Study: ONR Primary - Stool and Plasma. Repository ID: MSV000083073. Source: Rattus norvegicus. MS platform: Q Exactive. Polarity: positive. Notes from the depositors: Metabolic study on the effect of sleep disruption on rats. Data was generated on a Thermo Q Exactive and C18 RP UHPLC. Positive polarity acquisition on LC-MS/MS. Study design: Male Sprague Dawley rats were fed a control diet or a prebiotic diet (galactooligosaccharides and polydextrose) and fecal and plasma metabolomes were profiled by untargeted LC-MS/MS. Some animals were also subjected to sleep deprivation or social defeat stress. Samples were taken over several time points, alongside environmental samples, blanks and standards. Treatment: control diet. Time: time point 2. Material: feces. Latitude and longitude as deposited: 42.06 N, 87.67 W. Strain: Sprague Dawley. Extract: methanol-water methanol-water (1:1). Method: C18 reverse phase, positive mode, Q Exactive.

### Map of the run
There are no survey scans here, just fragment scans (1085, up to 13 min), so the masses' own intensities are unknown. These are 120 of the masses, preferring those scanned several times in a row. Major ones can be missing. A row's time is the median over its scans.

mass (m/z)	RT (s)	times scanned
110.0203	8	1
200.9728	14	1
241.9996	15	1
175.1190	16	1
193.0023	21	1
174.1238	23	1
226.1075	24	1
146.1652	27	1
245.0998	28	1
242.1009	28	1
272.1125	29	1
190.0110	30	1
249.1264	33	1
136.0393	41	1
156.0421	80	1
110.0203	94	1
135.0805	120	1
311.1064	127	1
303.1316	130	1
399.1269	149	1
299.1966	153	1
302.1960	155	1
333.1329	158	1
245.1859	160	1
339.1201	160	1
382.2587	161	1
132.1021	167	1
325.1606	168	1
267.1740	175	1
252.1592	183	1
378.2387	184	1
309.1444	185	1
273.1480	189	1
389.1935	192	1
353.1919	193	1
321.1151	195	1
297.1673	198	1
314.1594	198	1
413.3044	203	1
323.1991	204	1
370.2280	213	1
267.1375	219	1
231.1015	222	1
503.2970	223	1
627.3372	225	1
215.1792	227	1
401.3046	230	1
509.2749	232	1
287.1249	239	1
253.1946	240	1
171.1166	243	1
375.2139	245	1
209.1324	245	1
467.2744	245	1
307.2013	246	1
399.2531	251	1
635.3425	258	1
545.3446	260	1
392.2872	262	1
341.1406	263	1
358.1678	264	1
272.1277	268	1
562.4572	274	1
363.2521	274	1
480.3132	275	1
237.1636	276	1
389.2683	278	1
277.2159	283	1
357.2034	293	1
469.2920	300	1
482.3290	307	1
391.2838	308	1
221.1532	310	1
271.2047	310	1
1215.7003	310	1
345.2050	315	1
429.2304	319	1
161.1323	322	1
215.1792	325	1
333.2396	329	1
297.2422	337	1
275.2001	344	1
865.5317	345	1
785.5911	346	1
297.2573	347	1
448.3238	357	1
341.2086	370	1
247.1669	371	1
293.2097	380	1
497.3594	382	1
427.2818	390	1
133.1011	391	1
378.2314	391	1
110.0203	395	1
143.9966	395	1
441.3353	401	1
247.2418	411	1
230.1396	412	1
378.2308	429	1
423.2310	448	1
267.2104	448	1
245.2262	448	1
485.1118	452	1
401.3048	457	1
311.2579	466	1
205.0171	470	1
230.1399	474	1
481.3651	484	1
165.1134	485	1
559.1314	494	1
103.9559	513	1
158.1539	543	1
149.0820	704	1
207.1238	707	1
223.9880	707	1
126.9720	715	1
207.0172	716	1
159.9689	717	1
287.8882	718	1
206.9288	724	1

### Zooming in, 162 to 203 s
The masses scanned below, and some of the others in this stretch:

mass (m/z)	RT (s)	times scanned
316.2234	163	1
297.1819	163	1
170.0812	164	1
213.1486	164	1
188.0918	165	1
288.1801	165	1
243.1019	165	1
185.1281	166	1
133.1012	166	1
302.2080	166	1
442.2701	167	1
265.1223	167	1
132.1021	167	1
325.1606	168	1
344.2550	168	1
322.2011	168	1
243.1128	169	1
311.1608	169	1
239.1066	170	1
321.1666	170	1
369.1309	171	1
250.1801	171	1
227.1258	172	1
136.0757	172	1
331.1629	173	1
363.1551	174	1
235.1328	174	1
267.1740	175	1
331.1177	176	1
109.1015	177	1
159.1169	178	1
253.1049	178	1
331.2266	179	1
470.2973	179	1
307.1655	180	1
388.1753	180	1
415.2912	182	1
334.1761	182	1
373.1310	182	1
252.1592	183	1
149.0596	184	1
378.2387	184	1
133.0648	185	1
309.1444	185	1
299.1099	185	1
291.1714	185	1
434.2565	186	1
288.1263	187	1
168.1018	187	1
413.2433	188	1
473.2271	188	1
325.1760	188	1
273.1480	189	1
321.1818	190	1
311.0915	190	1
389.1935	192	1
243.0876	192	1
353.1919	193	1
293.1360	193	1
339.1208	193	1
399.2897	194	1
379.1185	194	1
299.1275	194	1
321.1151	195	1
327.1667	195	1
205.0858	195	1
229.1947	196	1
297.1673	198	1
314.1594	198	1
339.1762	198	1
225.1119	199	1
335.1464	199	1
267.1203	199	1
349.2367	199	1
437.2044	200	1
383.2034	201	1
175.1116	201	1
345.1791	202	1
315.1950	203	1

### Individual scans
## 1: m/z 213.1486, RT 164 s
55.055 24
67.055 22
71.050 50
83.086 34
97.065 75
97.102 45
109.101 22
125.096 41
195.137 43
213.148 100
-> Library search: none. No formula scored well. Precursor loses H2O to 195.137. By mass alone: 125.096 C8H13O+, 109.101 C8H13+, 97.102 C7H13+, 97.065 C6H9O+, 83.086 C6H11+.

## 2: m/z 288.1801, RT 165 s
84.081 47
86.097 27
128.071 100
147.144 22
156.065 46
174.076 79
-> Ion C14H26NO5+, likely [M+H]+ of C14H25NO5; structure open. Confidence 0.87.
Annotated peaks:
- m/z 84.081 C5H10N+
- m/z 86.097 C5H12N+
- m/z 128.071 C6H10NO2+
- m/z 156.065 C7H10NO3+
- m/z 174.076 C7H12NO4+

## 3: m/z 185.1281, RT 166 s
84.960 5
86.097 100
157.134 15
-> Composition C9H17N2O2+; not identified further. Confidence 1.00.
Annotated peaks:
- m/z 86.097 C5H12N+
- m/z 157.134 C8H17N2O+

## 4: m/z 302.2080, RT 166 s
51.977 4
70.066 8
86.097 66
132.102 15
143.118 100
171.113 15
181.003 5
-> Ion C14H28N3O4+, likely [M+H]+ of C14H27N3O4; structure open. Confidence 0.98.
Structure candidates for C14H27N3O4 [M+H]+, most likely first:
- Gly-Ile-Ile, CCC(C)C(NC(=O)C(NC(=O)CN)C(C)CC)C(=O)O (0.17)
- Gly-Leu-Ile, CCC(C)C(NC(=O)C(CC(C)C)NC(=O)CN)C(=O)O (0.05)
- Gly-Ile-Leu, CCC(C)C(NC(=O)CN)C(=O)NC(CC(C)C)C(=O)O (0.04)
- something else (0.74)
Annotated peaks:
- m/z 70.066 C4H8N+
- m/z 86.097 C5H12N+
- m/z 132.102 C6H14NO2+
- m/z 143.118 C7H15N2O+
- m/z 171.113 C8H15N2O2+

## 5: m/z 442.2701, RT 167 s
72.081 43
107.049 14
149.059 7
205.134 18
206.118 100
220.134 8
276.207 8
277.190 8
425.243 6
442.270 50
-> Ion C25H36N3O4+, likely [M+H]+ of C25H35N3O4; structure open. Confidence 0.97.
Structure candidates for C25H35N3O4 [M+H]+, most likely first:
- NCCCCN(CCCNC(=O)CCc1ccc(O)cc1)C(=O)CCc1ccc(O)cc1 (in silico) (0.17)
- O=C(CCc1ccc(O)cc1)NCCCCNCCCNC(=O)CCc1ccc(O)cc1 (in silico) (0.03)
- something else (0.80)
Annotated peaks:
- m/z 72.081 C4H10N+
- m/z 107.049 C7H7O+
- m/z 149.059 C9H9O2+
- m/z 205.134 C12H17N2O+
- m/z 206.118 C12H16NO2+
- m/z 220.134 C13H18NO2+
- m/z 276.207 C16H26N3O+
- m/z 425.243 C25H33N2O4+
- m/z 442.270 C25H36N3O4+ (precursor)

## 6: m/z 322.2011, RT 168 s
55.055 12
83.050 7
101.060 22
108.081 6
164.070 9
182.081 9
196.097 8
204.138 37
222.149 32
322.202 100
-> Composition C18H28NO4+; not identified further. Confidence 0.98.
Annotated peaks:
- m/z 55.055 C4H7+
- m/z 83.050 C5H7O+
- m/z 101.060 C5H9O2+
- m/z 108.081 C7H10N+
- m/z 164.070 C9H10NO2+
- m/z 182.081 C9H12NO3+
- m/z 196.097 C10H14NO3+
- m/z 204.138 C13H18NO+
- m/z 222.149 C13H20NO2+
- m/z 322.202 C18H28NO4+ (precursor)

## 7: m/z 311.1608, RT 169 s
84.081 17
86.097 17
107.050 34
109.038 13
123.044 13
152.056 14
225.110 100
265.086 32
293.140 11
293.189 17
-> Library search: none. No formula scored well. By mass alone: 123.044 C7H7O2+, 107.050 C7H7O+, 86.097 C5H12N+.

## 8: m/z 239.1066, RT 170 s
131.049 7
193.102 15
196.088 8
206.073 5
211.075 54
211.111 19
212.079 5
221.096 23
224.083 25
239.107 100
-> Composition C16H15O2+; not identified further. Confidence 1.00.
Annotated peaks:
- m/z 131.049 C9H7O+
- m/z 193.102 C15H13+
- m/z 196.088 C14H12O+•
- m/z 211.075 C14H11O2+
- m/z 221.096 C16H13O+
- m/z 224.083 C15H12O2+•
- m/z 239.107 C16H15O2+ (precursor)

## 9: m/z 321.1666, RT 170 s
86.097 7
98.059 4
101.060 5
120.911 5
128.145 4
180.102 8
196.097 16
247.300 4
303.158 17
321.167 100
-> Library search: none. No formula scored well. By mass alone: 101.060 C5H9O2+.

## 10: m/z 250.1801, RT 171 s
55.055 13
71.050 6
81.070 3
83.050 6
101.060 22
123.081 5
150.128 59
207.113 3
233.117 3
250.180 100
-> Composition C15H24NO2+; not identified further. Confidence 1.00.
Annotated peaks:
- m/z 55.055 C4H7+
- m/z 71.050 C4H7O+
- m/z 81.070 C6H9+
- m/z 83.050 C5H7O+
- m/z 101.060 C5H9O2+
- m/z 123.081 C8H11O+
- m/z 150.128 C10H16N+
- m/z 250.180 C15H24NO2+ (precursor)

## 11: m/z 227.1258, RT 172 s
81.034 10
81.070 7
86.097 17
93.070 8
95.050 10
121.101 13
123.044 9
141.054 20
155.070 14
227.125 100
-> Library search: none. No formula scored well. By mass alone: 141.054 C7H9O3+, 86.097 C5H12N+.

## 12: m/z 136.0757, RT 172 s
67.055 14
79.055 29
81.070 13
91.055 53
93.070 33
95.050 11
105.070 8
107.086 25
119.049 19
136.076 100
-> Composition C8H10NO+; not identified further. Confidence 1.00.
Annotated peaks:
- m/z 67.055 C5H7+
- m/z 79.055 C6H7+
- m/z 81.070 C6H9+
- m/z 91.055 C7H7+
- m/z 93.070 C7H9+
- m/z 95.050 C6H7O+
- m/z 119.049 C8H7O+
- m/z 136.076 C8H10NO+ (precursor)

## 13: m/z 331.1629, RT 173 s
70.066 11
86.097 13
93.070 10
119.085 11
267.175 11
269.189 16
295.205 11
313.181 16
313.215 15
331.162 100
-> Composition C16H24N2NaO4+; not identified further. Another ion of the same compound would help confirm this.

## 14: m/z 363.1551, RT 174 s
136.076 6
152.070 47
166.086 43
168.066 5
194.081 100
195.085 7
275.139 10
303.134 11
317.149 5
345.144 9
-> Best ion formula, uncertain: C18H23N2O6+. Confidence 0.50.
Annotated peaks:
- m/z 136.076 C8H10NO+
- m/z 152.070 C8H10NO2+
- m/z 166.086 C9H12NO2+
- m/z 168.066 C8H10NO3+
- m/z 194.081 C10H12NO3+
- m/z 275.139 C15H19N2O3+
- m/z 303.134 C16H19N2O4+
- m/z 317.149 C17H21N2O4+
- m/z 345.144 C18H21N2O5+

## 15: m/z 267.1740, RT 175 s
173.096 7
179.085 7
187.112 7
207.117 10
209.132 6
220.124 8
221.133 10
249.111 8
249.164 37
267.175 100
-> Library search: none. No formula scored well. Precursor loses H2O to 249.164, C2H6O to 221.133.

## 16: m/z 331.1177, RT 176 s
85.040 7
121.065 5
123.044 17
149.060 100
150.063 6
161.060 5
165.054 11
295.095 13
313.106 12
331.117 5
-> Ion C18H19O6+, likely [M+H]+ of C18H18O6; structure open. Confidence 0.95.
Structure candidates for C18H18O6 [M+H]+, most likely first:
- 3,4-bis[(3,4-dihydroxyphenyl)methyl]oxolan-2-one, O=C1OCC(Cc2ccc(O)c(O)c2)C1Cc1ccc(O)c(O)c1 (0.13)
- O=C1OCC(Cc2cc(O)cc(O)c2)C1Cc1cc(O)cc(O)c1 (in silico) (0.06)
- something else (0.81)
Annotated peaks:
- m/z 121.065 C8H9O+
- m/z 123.044 C7H7O2+
- m/z 149.060 C9H9O2+
- m/z 161.060 C10H9O2+
- m/z 165.054 C9H9O3+
- m/z 313.106 C18H17O5+
- m/z 331.117 C18H19O6+ (precursor)

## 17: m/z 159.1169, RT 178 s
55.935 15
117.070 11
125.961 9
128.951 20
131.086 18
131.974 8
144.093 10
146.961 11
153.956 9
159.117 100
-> Best ion formula, uncertain: C12H15+. Possibly formed in the source.

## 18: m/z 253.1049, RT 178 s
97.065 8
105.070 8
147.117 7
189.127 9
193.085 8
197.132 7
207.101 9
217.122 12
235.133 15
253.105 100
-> Best ion formula, uncertain: C11H18NaO5+. Another ion of the same compound would help confirm this. Confidence 0.80.
Annotated peaks:
- m/z 97.065 C6H9O+
- m/z 105.070 C8H9+
- m/z 193.085 C11H13O3+
- m/z 253.105 C11H18NaO5+ (precursor)

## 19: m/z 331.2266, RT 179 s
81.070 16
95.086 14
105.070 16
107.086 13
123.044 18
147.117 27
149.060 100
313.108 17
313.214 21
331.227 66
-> Composition C21H31O3+; not identified further. Confidence 1.00.
Annotated peaks:
- m/z 81.070 C6H9+
- m/z 95.086 C7H11+
- m/z 105.070 C8H9+
- m/z 107.086 C8H11+
- m/z 123.044 C7H7O2+
- m/z 147.117 C11H15+
- m/z 149.060 C9H9O2+
- m/z 331.227 C21H31O3+ (precursor)

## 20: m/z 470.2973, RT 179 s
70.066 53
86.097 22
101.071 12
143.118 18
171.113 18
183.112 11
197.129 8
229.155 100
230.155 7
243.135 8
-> Ion C22H40N5O6+, likely [M+H]+ of C22H39N5O6; structure open. Confidence 0.96. Likely class: Polypeptides.
Annotated peaks:
- m/z 70.066 C4H8N+
- m/z 86.097 C5H12N+
- m/z 101.071 C4H9N2O+
- m/z 143.118 C7H15N2O+
- m/z 171.113 C8H15N2O2+
- m/z 183.112 C9H15N2O2+
- m/z 197.129 C10H17N2O2+
- m/z 229.155 C11H21N2O3+

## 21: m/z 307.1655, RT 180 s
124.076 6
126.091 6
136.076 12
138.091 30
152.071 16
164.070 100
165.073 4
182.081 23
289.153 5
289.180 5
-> Composition C16H23N2O4+; not identified further. Confidence 0.99.
Annotated peaks:
- m/z 124.076 C7H10NO+
- m/z 126.091 C7H12NO+
- m/z 136.076 C8H10NO+
- m/z 138.091 C8H12NO+
- m/z 152.071 C8H10NO2+
- m/z 164.070 C9H10NO2+
- m/z 182.081 C9H12NO3+

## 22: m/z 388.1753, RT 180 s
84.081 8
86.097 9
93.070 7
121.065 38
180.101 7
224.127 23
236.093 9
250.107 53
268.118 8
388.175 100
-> Composition C21H26NO6+; not identified further. Confidence 0.90.
Annotated peaks:
- m/z 84.081 C5H10N+
- m/z 86.097 C5H12N+
- m/z 93.070 C7H9+
- m/z 121.065 C8H9O+
- m/z 224.127 C12H18NO3+
- m/z 236.093 C12H14NO4+
- m/z 250.107 C13H16NO4+
- m/z 268.118 C13H18NO5+
- m/z 388.175 C21H26NO6+ (precursor)

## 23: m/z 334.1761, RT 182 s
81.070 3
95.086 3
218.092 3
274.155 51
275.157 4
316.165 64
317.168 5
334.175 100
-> Best ion formula, uncertain: C17H24N3O4+. Confidence 0.54.
Annotated peaks:
- m/z 81.070 C6H9+
- m/z 95.086 C7H11+
- m/z 218.092 C11H12N3O2+
- m/z 274.155 C15H20N3O2+
- m/z 316.165 C17H22N3O3+
- m/z 334.175 C17H24N3O4+ (precursor)

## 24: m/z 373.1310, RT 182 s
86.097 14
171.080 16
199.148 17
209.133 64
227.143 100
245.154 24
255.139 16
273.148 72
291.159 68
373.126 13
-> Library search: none. No formula scored well.

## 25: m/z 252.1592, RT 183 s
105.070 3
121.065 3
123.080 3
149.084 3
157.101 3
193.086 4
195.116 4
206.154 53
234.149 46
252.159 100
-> Ion C14H22NO3+, likely [M+H]+ of C14H21NO3; structure open. Confidence 0.88.
Structure candidates for C14H21NO3 [M+H]+, most likely first:
- CC(C)CC(NCCc1ccc(O)cc1)C(=O)O (0.10)
- 8-(5-hydroxy-6-methyl-2-pyridinyl)octanoic acid, Cc1nc(CCCCCCCC(=O)O)ccc1O (0.06)
- 2-[(2-hydroxy-2-phenylethyl)amino]-4-methylpentanoic acid, CC(C)CC(NCC(O)c1ccccc1)C(=O)O (0.05)
- something else (0.79)
Annotated peaks:
- m/z 105.070 C8H9+
- m/z 121.065 C8H9O+
- m/z 123.080 C8H11O+
- m/z 157.101 C12H13+
- m/z 193.086 C11H13O3+
- m/z 206.154 C13H20NO+
- m/z 234.149 C14H20NO2+
- m/z 252.159 C14H22NO3+ (precursor)

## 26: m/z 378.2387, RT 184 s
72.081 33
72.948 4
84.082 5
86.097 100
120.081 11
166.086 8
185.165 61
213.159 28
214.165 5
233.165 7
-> Ion C20H32N3O4+, likely [M+H]+ of C20H31N3O4; structure open. Confidence 0.98. Likely class: Polypeptides.
Structure candidates for C20H31N3O4 [M+H]+, most likely first:
- Ile-Val-Phe, CCC(C)C(N)C(=O)NC(C(=O)NC(Cc1ccccc1)C(=O)O)C(C)C (0.44)
- Leu-Val-Phe, CC(C)CC(N)C(=O)NC(C(=O)NC(Cc1ccccc1)C(=O)O)C(C)C (0.04)
- Val-Ile-Phe, CCC(C)C(NC(=O)C(N)C(C)C)C(=O)NC(Cc1ccccc1)C(=O)O (0.03)
- something else (0.49)
Annotated peaks:
- m/z 72.081 C4H10N+
- m/z 84.082 C5H10N+
- m/z 86.097 C5H12N+
- m/z 120.081 C8H10N+
- m/z 166.086 C9H12NO2+
- m/z 185.165 C10H21N2O+
- m/z 213.159 C11H21N2O2+
- m/z 233.165 C14H21N2O+

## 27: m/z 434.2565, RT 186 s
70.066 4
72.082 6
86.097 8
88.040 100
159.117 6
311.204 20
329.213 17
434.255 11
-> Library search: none. Tentative formulas, best first: C21H40NO6S+, score 0.30. By mass alone: 159.117 C12H15+, 88.040 C3H6NO2+, 86.097 C5H12N+.

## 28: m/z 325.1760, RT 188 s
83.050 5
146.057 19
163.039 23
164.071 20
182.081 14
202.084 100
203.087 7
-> Best ion formula, uncertain: C19H26NaO3+. Another ion of the same compound would help confirm this. Some main peaks are unassigned, so the spectrum may be mixed.

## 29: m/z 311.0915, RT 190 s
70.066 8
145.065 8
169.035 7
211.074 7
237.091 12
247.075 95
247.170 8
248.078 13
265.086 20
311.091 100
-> Composition C18H15O5+; not identified further. This scan alone may not settle the call. Confidence 0.91.
Annotated peaks:
- m/z 145.065 C10H9O+
- m/z 237.091 C16H13O2+
- m/z 247.075 C17H11O2+
- m/z 265.086 C17H13O3+
- m/z 311.091 C18H15O5+ (precursor)

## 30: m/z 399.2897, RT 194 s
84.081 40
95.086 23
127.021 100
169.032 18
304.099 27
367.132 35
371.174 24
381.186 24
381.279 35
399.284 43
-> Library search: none. No formula scored well. Precursor loses H2O to 381.279. By mass alone: 95.086 C7H11+, 84.081 C5H10N+.

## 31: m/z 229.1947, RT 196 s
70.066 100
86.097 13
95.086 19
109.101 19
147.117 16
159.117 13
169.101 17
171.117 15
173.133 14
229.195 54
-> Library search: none. No formula scored well. Precursor loses C4H8 to 173.133. By mass alone: 173.133 C13H17+, 171.117 C13H15+, 159.117 C12H15+, 147.117 C11H15+, 109.101 C8H13+, 95.086 C7H11+.

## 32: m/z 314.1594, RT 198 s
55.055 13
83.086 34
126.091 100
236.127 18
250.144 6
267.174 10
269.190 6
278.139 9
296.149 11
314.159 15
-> Composition C15H24NO6+; not identified further. This scan alone may not settle the call. Confidence 0.94.
Annotated peaks:
- m/z 55.055 C4H7+
- m/z 83.086 C6H11+
- m/z 126.091 C7H12NO+
- m/z 236.127 C13H18NO3+
- m/z 250.144 C14H20NO3+
- m/z 278.139 C15H20NO4+
- m/z 296.149 C15H22NO5+
- m/z 314.159 C15H24NO6+ (precursor)

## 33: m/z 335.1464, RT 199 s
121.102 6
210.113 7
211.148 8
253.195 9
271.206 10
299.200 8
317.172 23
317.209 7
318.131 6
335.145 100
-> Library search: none. No formula scored well. By mass alone: 121.102 C9H13+.

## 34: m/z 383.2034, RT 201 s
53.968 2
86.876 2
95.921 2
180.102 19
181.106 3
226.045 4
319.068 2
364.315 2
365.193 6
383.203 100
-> Best ion formula, uncertain: C18H32NaO7+. This scan alone may not settle the call.

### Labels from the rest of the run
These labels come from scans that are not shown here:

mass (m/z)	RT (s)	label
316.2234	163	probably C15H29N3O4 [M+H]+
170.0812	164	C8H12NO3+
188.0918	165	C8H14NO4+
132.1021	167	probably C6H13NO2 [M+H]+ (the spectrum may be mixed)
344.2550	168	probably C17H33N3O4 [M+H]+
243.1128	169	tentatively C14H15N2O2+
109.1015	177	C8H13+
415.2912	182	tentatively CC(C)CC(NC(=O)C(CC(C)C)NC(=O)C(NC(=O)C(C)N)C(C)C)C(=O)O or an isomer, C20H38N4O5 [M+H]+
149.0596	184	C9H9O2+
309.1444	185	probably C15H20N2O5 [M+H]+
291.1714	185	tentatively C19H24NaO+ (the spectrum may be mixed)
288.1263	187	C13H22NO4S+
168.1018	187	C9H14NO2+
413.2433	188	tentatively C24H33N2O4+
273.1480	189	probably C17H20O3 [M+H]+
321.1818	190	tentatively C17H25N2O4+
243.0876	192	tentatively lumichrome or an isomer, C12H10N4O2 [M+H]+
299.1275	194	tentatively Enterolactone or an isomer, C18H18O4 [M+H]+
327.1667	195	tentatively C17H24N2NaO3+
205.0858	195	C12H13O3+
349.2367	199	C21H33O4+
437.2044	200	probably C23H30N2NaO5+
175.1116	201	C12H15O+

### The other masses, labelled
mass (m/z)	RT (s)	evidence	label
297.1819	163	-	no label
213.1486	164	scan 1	no label
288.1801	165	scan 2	probably C14H25NO5 [M+H]+
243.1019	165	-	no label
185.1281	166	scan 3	C9H17N2O2+
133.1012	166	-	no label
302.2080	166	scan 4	probably C14H27N3O4 [M+H]+
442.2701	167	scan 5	probably C25H35N3O4 [M+H]+
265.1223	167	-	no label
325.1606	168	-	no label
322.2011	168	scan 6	C18H28NO4+
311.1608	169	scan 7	no label
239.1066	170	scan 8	C16H15O2+
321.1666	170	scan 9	no label
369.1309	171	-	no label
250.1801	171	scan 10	C15H24NO2+
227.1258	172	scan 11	no label
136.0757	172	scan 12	C8H10NO+
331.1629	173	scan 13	probably C16H24N2NaO4+
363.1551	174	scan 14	tentatively C18H23N2O6+
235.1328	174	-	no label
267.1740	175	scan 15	no label
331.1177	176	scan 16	probably C18H18O6 [M+H]+
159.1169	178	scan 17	tentatively C12H15+
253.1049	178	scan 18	tentatively C11H18NaO5+
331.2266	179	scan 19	C21H31O3+
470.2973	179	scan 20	probably C22H39N5O6 [M+H]+
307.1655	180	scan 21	C16H23N2O4+
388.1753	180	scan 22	C21H26NO6+
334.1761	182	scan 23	tentatively C17H24N3O4+
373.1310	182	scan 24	no label
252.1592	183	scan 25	probably C14H21NO3 [M+H]+
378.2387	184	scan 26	probably C20H31N3O4 [M+H]+
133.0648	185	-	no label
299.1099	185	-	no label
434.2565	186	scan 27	no label
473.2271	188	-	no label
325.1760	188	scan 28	tentatively C19H26NaO3+ (the spectrum may be mixed)
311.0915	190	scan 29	probably C18H15O5+
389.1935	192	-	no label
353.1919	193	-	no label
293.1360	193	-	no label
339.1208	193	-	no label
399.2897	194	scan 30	no label
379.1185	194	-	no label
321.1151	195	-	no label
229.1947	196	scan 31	no label
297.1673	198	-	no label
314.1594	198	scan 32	probably C15H24NO6+
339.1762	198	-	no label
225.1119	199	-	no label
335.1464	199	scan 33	no label
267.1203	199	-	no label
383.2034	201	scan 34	tentatively C18H32NaO7+
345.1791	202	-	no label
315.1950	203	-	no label